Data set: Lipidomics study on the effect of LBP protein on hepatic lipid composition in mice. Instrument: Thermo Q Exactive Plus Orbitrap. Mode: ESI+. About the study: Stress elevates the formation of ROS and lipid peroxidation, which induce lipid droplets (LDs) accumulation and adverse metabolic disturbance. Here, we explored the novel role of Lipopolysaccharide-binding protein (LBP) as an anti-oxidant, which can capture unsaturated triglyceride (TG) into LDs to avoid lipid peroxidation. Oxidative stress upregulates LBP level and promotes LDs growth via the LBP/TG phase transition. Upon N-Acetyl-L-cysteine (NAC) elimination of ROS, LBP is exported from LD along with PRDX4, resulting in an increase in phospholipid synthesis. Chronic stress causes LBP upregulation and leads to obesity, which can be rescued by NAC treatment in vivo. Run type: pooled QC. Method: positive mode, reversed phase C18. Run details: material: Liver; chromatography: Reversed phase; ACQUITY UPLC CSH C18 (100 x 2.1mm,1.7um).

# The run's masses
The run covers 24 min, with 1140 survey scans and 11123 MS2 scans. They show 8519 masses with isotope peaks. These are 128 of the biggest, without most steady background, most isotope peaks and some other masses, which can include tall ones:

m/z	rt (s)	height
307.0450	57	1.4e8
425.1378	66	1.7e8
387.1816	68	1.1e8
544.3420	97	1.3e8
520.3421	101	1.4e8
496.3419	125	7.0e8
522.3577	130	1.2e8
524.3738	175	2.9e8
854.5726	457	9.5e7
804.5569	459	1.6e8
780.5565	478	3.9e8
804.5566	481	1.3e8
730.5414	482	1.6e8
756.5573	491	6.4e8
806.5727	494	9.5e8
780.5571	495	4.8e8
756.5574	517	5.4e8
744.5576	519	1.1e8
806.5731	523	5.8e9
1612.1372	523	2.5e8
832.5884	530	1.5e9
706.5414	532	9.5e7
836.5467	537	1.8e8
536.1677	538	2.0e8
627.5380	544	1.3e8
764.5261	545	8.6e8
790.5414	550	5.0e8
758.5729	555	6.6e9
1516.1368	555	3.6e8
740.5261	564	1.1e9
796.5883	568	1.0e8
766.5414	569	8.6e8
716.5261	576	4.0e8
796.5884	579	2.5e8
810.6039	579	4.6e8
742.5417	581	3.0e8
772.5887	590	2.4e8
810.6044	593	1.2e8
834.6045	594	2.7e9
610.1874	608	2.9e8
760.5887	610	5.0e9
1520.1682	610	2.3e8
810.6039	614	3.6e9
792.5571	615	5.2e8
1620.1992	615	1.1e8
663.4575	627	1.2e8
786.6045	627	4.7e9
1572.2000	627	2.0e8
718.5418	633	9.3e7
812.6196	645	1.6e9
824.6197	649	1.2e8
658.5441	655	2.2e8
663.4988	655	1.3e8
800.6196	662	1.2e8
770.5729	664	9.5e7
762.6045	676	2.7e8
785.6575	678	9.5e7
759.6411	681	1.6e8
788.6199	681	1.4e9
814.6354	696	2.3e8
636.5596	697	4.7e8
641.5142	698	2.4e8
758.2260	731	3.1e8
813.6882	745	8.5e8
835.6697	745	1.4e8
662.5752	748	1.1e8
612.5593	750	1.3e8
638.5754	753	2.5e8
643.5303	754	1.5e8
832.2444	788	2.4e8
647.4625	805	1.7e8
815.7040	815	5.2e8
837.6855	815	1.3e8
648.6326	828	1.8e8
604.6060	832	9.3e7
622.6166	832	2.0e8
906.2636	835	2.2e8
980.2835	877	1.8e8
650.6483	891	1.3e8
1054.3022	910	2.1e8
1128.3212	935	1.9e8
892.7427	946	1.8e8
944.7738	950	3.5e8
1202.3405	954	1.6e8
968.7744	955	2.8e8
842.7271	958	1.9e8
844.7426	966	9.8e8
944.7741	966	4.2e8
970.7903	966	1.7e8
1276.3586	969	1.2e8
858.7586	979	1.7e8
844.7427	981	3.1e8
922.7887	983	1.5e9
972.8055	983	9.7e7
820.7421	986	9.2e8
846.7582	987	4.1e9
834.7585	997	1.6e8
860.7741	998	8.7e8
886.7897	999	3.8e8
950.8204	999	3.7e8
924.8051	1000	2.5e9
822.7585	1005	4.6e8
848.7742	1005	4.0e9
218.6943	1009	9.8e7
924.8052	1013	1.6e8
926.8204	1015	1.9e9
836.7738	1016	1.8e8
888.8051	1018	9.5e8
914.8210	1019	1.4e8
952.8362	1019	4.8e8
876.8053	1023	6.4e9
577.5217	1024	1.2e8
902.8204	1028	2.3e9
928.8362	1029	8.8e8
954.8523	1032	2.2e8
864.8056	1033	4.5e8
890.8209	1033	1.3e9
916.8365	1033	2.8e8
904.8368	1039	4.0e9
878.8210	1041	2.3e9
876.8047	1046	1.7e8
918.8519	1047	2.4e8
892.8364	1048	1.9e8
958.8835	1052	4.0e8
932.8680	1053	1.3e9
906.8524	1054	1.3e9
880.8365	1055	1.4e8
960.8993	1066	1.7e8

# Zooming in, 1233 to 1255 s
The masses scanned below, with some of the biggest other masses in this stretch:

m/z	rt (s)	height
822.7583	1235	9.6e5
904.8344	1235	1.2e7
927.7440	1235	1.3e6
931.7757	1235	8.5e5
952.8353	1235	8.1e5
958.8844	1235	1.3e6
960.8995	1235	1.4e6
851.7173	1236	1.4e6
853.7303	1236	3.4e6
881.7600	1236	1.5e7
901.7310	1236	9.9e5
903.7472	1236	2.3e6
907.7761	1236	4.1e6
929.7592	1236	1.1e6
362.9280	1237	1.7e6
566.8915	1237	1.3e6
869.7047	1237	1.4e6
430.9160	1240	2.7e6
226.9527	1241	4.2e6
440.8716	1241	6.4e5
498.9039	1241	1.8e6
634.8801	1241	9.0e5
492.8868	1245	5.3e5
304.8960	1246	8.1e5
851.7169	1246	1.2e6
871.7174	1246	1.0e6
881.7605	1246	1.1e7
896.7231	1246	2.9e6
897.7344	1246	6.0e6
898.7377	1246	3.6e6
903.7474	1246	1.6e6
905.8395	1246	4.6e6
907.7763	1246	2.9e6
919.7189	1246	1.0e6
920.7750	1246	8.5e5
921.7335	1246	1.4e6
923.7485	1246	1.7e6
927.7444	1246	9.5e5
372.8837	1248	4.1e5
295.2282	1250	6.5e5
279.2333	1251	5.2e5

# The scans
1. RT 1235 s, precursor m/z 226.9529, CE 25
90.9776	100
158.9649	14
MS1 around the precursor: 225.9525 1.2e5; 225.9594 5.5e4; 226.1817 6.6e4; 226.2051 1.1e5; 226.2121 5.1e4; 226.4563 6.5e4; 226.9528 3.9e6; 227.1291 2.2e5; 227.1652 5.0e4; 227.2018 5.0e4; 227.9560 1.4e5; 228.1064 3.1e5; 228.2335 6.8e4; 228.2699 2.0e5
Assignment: Reads as salt cluster ion. (p = 0.97)

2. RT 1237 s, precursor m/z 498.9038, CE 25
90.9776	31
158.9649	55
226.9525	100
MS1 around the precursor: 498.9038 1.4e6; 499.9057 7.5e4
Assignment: Reads as salt cluster ion. (p = 0.96)

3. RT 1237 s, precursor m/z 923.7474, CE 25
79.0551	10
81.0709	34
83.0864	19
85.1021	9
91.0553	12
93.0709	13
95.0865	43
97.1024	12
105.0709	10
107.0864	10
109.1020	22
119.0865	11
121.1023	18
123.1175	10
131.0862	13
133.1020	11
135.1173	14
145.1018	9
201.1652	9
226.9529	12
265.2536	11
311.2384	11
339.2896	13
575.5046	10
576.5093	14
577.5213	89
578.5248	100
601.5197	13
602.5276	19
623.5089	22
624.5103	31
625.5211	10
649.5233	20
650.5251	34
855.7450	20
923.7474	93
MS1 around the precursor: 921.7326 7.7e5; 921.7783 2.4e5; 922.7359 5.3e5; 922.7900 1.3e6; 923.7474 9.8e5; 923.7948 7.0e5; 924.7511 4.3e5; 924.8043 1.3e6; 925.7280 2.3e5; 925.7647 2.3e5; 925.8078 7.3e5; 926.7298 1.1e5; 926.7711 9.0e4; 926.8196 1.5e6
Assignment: Ion formula probably C55H105KNaO6+. Another ion of the same compound would help confirm this. (p = 0.77).
Assigned peaks:
  79.0551 = C6H7+
  81.0709 = C6H9+
  83.0864 = C6H11+
  85.1021 = C6H13+
  91.0553 = C7H7+
  93.0709 = C7H9+
  95.0865 = C7H11+
  97.1024 = C7H13+
  105.0709 = C8H9+
  107.0864 = C8H11+
  109.1020 = C8H13+
  119.0865 = C9H11+
  121.1023 = C9H13+
  123.1175 = C9H15+
  131.0862 = C10H11+
  133.1020 = C10H13+
  135.1173 = C10H15+
  145.1018 = C11H13+
  201.1652 = C15H21+
  265.2536 = C16H34NaO+
  339.2896 = C19H40NaO3+
  575.5046 = C35H68NaO4+
  577.5213 = C35H70NaO4+
  578.5248 = C39H71K+•
  601.5197 = C37H70NaO4+
  623.5089 = C36H72KO5+
  649.5233 = C38H74KO5+
  855.7450 = C53H100NaO6+ (C2H5K lost)
  923.7474 = C55H105KNaO6+ (precursor)

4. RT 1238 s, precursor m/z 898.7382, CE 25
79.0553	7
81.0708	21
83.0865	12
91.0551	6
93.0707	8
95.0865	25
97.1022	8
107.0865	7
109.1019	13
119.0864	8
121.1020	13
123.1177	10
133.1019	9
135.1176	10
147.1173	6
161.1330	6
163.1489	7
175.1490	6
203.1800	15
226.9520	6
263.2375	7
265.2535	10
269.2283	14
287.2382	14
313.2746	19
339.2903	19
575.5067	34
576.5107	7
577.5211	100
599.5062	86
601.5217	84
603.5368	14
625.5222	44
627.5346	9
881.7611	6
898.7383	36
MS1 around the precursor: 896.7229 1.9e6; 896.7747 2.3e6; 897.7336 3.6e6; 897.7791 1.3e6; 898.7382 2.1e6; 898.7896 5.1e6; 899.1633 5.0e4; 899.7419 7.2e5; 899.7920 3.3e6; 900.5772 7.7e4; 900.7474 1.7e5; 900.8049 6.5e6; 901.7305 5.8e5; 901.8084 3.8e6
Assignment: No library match. Formula: undetermined. Low-mass fragments fit 163.1489 C12H19+, 135.1176 C10H15+, 133.1019 C10H13+, 123.1177 C9H15+, 121.1020 C9H13+, 119.0864 C9H11+, 109.1019 C8H13+, 107.0865 C8H11+, 97.1022 C7H13+, 95.0865 C7H11+, 93.0707 C7H9+, 91.0551 C7H7+, 83.0865 C6H11+, 81.0708 C6H9+, 79.0553 C6H7+. The spectrum may be mixed.

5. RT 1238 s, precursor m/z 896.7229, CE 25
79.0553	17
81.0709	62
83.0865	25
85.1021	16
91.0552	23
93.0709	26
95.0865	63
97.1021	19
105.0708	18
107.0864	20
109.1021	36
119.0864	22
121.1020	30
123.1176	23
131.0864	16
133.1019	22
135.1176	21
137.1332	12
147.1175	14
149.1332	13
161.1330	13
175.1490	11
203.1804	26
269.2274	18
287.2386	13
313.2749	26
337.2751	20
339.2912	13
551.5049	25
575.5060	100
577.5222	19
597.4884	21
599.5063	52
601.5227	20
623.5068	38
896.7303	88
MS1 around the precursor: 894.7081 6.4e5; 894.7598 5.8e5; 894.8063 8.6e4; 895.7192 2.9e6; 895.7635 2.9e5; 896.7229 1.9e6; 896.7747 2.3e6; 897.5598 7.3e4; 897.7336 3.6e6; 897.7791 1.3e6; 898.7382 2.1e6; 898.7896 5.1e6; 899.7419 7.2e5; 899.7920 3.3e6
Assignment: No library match. Formula: undetermined. Low-mass fragments fit 149.1332 C11H17+, 147.1175 C11H15+, 137.1332 C10H17+, 135.1176 C10H15+, 133.1019 C10H13+, 131.0864 C10H11+, 123.1176 C9H15+, 121.1020 C9H13+, 119.0864 C9H11+, 109.1021 C8H13+, 107.0864 C8H11+, 105.0708 C8H9+, 97.1021 C7H13+, 95.0865 C7H11+, 93.0709 C7H9+, 91.0552 C7H7+, 85.1021 C6H13+, 83.0865 C6H11+, 81.0709 C6H9+, 79.0553 C6H7+. Possible markers: 91.0552 (benzyl or tropylium). The spectrum may be mixed.

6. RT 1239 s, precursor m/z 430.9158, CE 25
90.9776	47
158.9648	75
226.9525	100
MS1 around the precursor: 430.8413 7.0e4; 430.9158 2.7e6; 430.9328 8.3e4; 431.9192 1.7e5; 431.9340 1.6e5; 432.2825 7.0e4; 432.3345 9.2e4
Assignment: Reads as salt cluster ion. (p = 0.80)

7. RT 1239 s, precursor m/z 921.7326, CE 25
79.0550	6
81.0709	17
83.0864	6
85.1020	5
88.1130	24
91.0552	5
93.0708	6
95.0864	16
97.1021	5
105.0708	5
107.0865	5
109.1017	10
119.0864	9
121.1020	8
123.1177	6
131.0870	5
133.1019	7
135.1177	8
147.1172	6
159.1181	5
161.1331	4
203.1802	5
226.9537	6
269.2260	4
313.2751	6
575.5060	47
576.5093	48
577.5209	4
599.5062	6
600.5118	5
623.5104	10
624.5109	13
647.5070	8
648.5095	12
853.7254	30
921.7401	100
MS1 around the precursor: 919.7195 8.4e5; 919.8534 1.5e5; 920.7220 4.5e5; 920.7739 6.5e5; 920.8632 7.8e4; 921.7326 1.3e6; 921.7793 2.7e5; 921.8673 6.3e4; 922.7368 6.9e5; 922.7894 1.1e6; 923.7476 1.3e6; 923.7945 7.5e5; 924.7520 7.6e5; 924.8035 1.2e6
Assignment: Ion formula probably C55H103KNaO6+. Another ion of the same compound would help confirm this. (p = 0.89).
Assigned peaks:
  79.0550 = C6H7+
  81.0709 = C6H9+
  83.0864 = C6H11+
  85.1020 = C6H13+
  91.0552 = C7H7+
  93.0708 = C7H9+
  95.0864 = C7H11+
  97.1021 = C7H13+
  105.0708 = C8H9+
  107.0865 = C8H11+
  109.1017 = C8H13+
  119.0864 = C9H11+
  121.1020 = C9H13+
  123.1177 = C9H15+
  131.0870 = C10H11+
  133.1019 = C10H13+
  135.1177 = C10H15+
  147.1172 = C11H15+
  159.1181 = C12H15+
  161.1331 = C12H17+
  203.1802 = C15H23+
  313.2751 = C19H37O3+
  575.5060 = C35H68NaO4+
  576.5093 = C39H69K+•
  577.5209 = C35H70NaO4+
  599.5062 = C37H68NaO4+
  921.7401 = C55H103KNaO6+ (precursor)

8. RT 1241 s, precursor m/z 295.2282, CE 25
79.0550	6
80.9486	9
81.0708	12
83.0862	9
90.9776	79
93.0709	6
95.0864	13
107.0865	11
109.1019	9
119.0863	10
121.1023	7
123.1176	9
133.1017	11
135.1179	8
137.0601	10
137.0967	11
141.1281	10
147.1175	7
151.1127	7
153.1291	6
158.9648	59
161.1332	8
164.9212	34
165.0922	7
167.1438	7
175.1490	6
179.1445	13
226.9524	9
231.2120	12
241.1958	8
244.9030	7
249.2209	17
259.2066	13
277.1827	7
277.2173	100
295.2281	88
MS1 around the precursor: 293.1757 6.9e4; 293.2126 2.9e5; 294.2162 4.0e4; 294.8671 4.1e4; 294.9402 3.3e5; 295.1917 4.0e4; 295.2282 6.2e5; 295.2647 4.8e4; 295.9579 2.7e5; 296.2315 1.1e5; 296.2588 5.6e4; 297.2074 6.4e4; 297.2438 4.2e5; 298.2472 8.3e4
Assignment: Likely formula C18H30O3 ([M+H]+, ion C18H31O3+).

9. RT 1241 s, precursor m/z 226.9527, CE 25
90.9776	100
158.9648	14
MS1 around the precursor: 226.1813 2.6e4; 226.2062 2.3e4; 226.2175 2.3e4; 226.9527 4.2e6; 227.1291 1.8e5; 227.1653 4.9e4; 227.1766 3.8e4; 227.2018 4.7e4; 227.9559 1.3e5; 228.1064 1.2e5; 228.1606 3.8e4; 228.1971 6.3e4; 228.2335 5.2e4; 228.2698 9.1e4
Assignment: Reads as salt cluster ion. (p = 0.97)

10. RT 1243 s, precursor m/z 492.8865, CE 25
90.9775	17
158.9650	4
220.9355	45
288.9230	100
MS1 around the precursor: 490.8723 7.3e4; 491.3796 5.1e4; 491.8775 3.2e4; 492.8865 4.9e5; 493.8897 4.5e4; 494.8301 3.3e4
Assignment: Reads as inorganic or metal-containing ion. (p = 0.80)

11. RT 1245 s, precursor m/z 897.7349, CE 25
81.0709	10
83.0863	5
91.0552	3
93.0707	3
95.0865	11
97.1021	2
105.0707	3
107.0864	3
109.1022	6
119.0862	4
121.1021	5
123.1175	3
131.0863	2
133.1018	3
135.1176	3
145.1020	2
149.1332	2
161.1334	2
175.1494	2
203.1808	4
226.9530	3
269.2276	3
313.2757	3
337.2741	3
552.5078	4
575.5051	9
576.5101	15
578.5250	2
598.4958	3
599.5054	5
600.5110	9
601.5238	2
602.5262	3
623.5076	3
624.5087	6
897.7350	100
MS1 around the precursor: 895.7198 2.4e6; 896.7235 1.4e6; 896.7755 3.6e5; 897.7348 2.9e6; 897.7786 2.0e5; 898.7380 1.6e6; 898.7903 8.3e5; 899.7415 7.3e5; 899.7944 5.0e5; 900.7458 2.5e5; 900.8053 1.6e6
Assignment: Ion formula probably C55H102KO6+.
Assigned peaks:
  81.0709 = C6H9+
  83.0863 = C6H11+
  91.0552 = C7H7+
  93.0707 = C7H9+
  95.0865 = C7H11+
  97.1021 = C7H13+
  105.0707 = C8H9+
  107.0864 = C8H11+
  109.1022 = C8H13+
  119.0862 = C9H11+
  121.1021 = C9H13+
  123.1175 = C9H15+
  131.0863 = C10H11+
  133.1018 = C10H13+
  135.1176 = C10H15+
  145.1020 = C11H13+
  149.1332 = C11H17+
  161.1334 = C12H17+
  175.1494 = C13H19+
  203.1808 = C15H23+
  269.2276 = C20H29+
  313.2757 = C19H37O3+
  576.5101 = C39H69K+•
  578.5250 = C39H71K+•
  601.5238 = C39H69O4+
  602.5262 = C41H71K+•
  623.5076 = C36H72KO5+
  897.7350 = C55H102KO6+ (precursor)

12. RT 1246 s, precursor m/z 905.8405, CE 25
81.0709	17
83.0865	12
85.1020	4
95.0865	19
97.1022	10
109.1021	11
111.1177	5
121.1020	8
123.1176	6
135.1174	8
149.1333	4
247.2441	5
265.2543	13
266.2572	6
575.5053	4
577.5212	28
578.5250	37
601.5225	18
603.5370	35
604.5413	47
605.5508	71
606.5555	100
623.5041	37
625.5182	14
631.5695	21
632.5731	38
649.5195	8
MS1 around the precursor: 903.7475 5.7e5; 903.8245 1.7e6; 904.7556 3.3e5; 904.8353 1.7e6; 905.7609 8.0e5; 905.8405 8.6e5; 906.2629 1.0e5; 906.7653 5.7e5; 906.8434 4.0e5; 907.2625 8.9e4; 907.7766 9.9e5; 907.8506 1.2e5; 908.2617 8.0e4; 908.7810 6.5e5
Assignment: Ion formula C57H110NO6+; adduct and structure open. The selected precursor is its M+1 isotope peak. The spectrum may be mixed.

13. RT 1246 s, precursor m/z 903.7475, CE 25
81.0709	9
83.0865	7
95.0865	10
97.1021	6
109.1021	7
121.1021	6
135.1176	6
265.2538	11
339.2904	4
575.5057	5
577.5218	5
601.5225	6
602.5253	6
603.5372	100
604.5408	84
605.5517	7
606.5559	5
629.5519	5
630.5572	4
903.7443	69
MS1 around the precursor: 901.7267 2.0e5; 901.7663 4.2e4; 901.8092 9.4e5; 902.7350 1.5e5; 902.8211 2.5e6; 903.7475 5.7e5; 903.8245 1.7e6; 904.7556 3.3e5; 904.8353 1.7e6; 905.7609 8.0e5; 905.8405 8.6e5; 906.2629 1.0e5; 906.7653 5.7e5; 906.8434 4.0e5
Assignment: Ion formula probably C57H100NaO6+. The spectrum may be mixed.
Assigned peaks:
  81.0709 = C6H9+
  83.0865 = C6H11+
  95.0865 = C7H11+
  97.1021 = C7H13+
  109.1021 = C8H13+
  121.1021 = C9H13+
  135.1176 = C10H15+
  265.2538 = C18H33O+
  339.2904 = C19H40NaO3+
  575.5057 = C35H68NaO4+
  603.5372 = C37H72NaO4+
  605.5517 = C37H74NaO4+
  629.5519 = C39H74NaO4+
  903.7443 = C57H100NaO6+ (precursor)

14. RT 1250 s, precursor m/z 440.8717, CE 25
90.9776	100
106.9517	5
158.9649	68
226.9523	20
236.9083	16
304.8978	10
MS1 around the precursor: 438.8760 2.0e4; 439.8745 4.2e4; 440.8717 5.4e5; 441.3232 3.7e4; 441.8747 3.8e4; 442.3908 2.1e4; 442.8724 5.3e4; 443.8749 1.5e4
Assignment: Reads as inorganic or metal-containing ion. (p = 0.80)

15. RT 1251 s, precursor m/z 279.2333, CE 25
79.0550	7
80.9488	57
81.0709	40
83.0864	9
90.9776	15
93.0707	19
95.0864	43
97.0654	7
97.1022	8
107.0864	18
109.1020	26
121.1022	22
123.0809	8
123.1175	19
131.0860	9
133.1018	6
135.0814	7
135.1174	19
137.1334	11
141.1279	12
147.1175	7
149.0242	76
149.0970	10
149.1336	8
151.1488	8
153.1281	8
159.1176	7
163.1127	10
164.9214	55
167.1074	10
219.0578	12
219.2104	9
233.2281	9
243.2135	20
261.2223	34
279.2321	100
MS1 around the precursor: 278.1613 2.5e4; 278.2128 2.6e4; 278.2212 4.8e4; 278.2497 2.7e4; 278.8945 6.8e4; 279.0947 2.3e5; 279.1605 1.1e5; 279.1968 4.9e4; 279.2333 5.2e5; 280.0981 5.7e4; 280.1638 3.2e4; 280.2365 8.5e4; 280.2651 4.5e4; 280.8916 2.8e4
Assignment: Ion formula C18H31O2+; adduct and structure open. (p = 1.00). Likely class: Fatty Acyls.
Assigned peaks:
  79.0550 = C6H7+
  81.0709 = C6H9+
  83.0864 = C6H11+
  93.0707 = C7H9+
  95.0864 = C7H11+
  97.0654 = C6H9O+
  97.1022 = C7H13+
  107.0864 = C8H11+
  109.1020 = C8H13+
  121.1022 = C9H13+
  123.0809 = C8H11O+
  123.1175 = C9H15+
  131.0860 = C10H11+
  133.1018 = C10H13+
  135.0814 = C9H11O+
  135.1174 = C10H15+
  137.1334 = C10H17+
  141.1279 = C9H17O+
  147.1175 = C11H15+
  149.0970 = C10H13O+
  149.1336 = C11H17+
  151.1488 = C11H19+
  153.1281 = C10H17O+
  163.1127 = C11H15O+
  167.1074 = C10H15O2+
  233.2281 = C17H29+ (CH2O2 lost)
  243.2135 = C18H27+ (2 H2O lost)
  279.2321 = C18H31O2+ (precursor)

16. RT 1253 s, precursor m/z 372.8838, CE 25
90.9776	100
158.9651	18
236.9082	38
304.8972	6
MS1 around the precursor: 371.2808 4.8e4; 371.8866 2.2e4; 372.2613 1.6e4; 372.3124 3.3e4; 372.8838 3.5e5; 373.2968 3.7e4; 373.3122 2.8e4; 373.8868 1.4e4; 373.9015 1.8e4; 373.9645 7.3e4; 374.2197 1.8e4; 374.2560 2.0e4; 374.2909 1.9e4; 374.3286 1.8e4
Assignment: Reads as inorganic or metal-containing ion. (p = 0.80)

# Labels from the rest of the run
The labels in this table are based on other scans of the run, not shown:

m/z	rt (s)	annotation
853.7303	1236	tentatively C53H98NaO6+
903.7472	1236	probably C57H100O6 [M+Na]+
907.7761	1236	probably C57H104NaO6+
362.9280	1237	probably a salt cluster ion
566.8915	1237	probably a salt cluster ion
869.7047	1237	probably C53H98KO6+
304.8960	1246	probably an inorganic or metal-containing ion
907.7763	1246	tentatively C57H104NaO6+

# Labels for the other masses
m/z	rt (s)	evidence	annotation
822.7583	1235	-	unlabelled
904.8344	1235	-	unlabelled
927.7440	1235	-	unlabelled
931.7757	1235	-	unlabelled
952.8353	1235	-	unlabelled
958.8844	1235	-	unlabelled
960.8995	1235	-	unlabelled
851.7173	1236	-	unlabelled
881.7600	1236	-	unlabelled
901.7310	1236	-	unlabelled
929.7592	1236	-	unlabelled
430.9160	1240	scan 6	probably a salt cluster ion
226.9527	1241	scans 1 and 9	probably a salt cluster ion
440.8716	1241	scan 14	probably an inorganic or metal-containing ion
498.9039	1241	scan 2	probably a salt cluster ion
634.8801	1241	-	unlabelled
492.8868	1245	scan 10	probably an inorganic or metal-containing ion
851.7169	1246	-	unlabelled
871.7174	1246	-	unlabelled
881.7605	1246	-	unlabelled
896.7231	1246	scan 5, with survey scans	probably an isotope peak of 895.7194
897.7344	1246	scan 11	tentatively C55H102KO6+
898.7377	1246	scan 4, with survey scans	probably an isotope peak of 897.7344
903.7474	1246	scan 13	tentatively C57H100NaO6+ (the spectrum may be mixed)
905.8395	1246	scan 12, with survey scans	probably an isotope peak of 904.8352
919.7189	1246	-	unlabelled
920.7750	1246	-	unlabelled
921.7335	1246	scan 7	tentatively C55H103KNaO6+
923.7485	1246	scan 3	tentatively C55H105KNaO6+
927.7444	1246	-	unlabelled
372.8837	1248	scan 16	probably an inorganic or metal-containing ion
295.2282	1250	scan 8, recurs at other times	probably C18H30O3 [M+H]+ (perhaps background, or a peak's tail)
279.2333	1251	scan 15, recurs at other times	C18H31O2+ (perhaps background, or a peak's tail)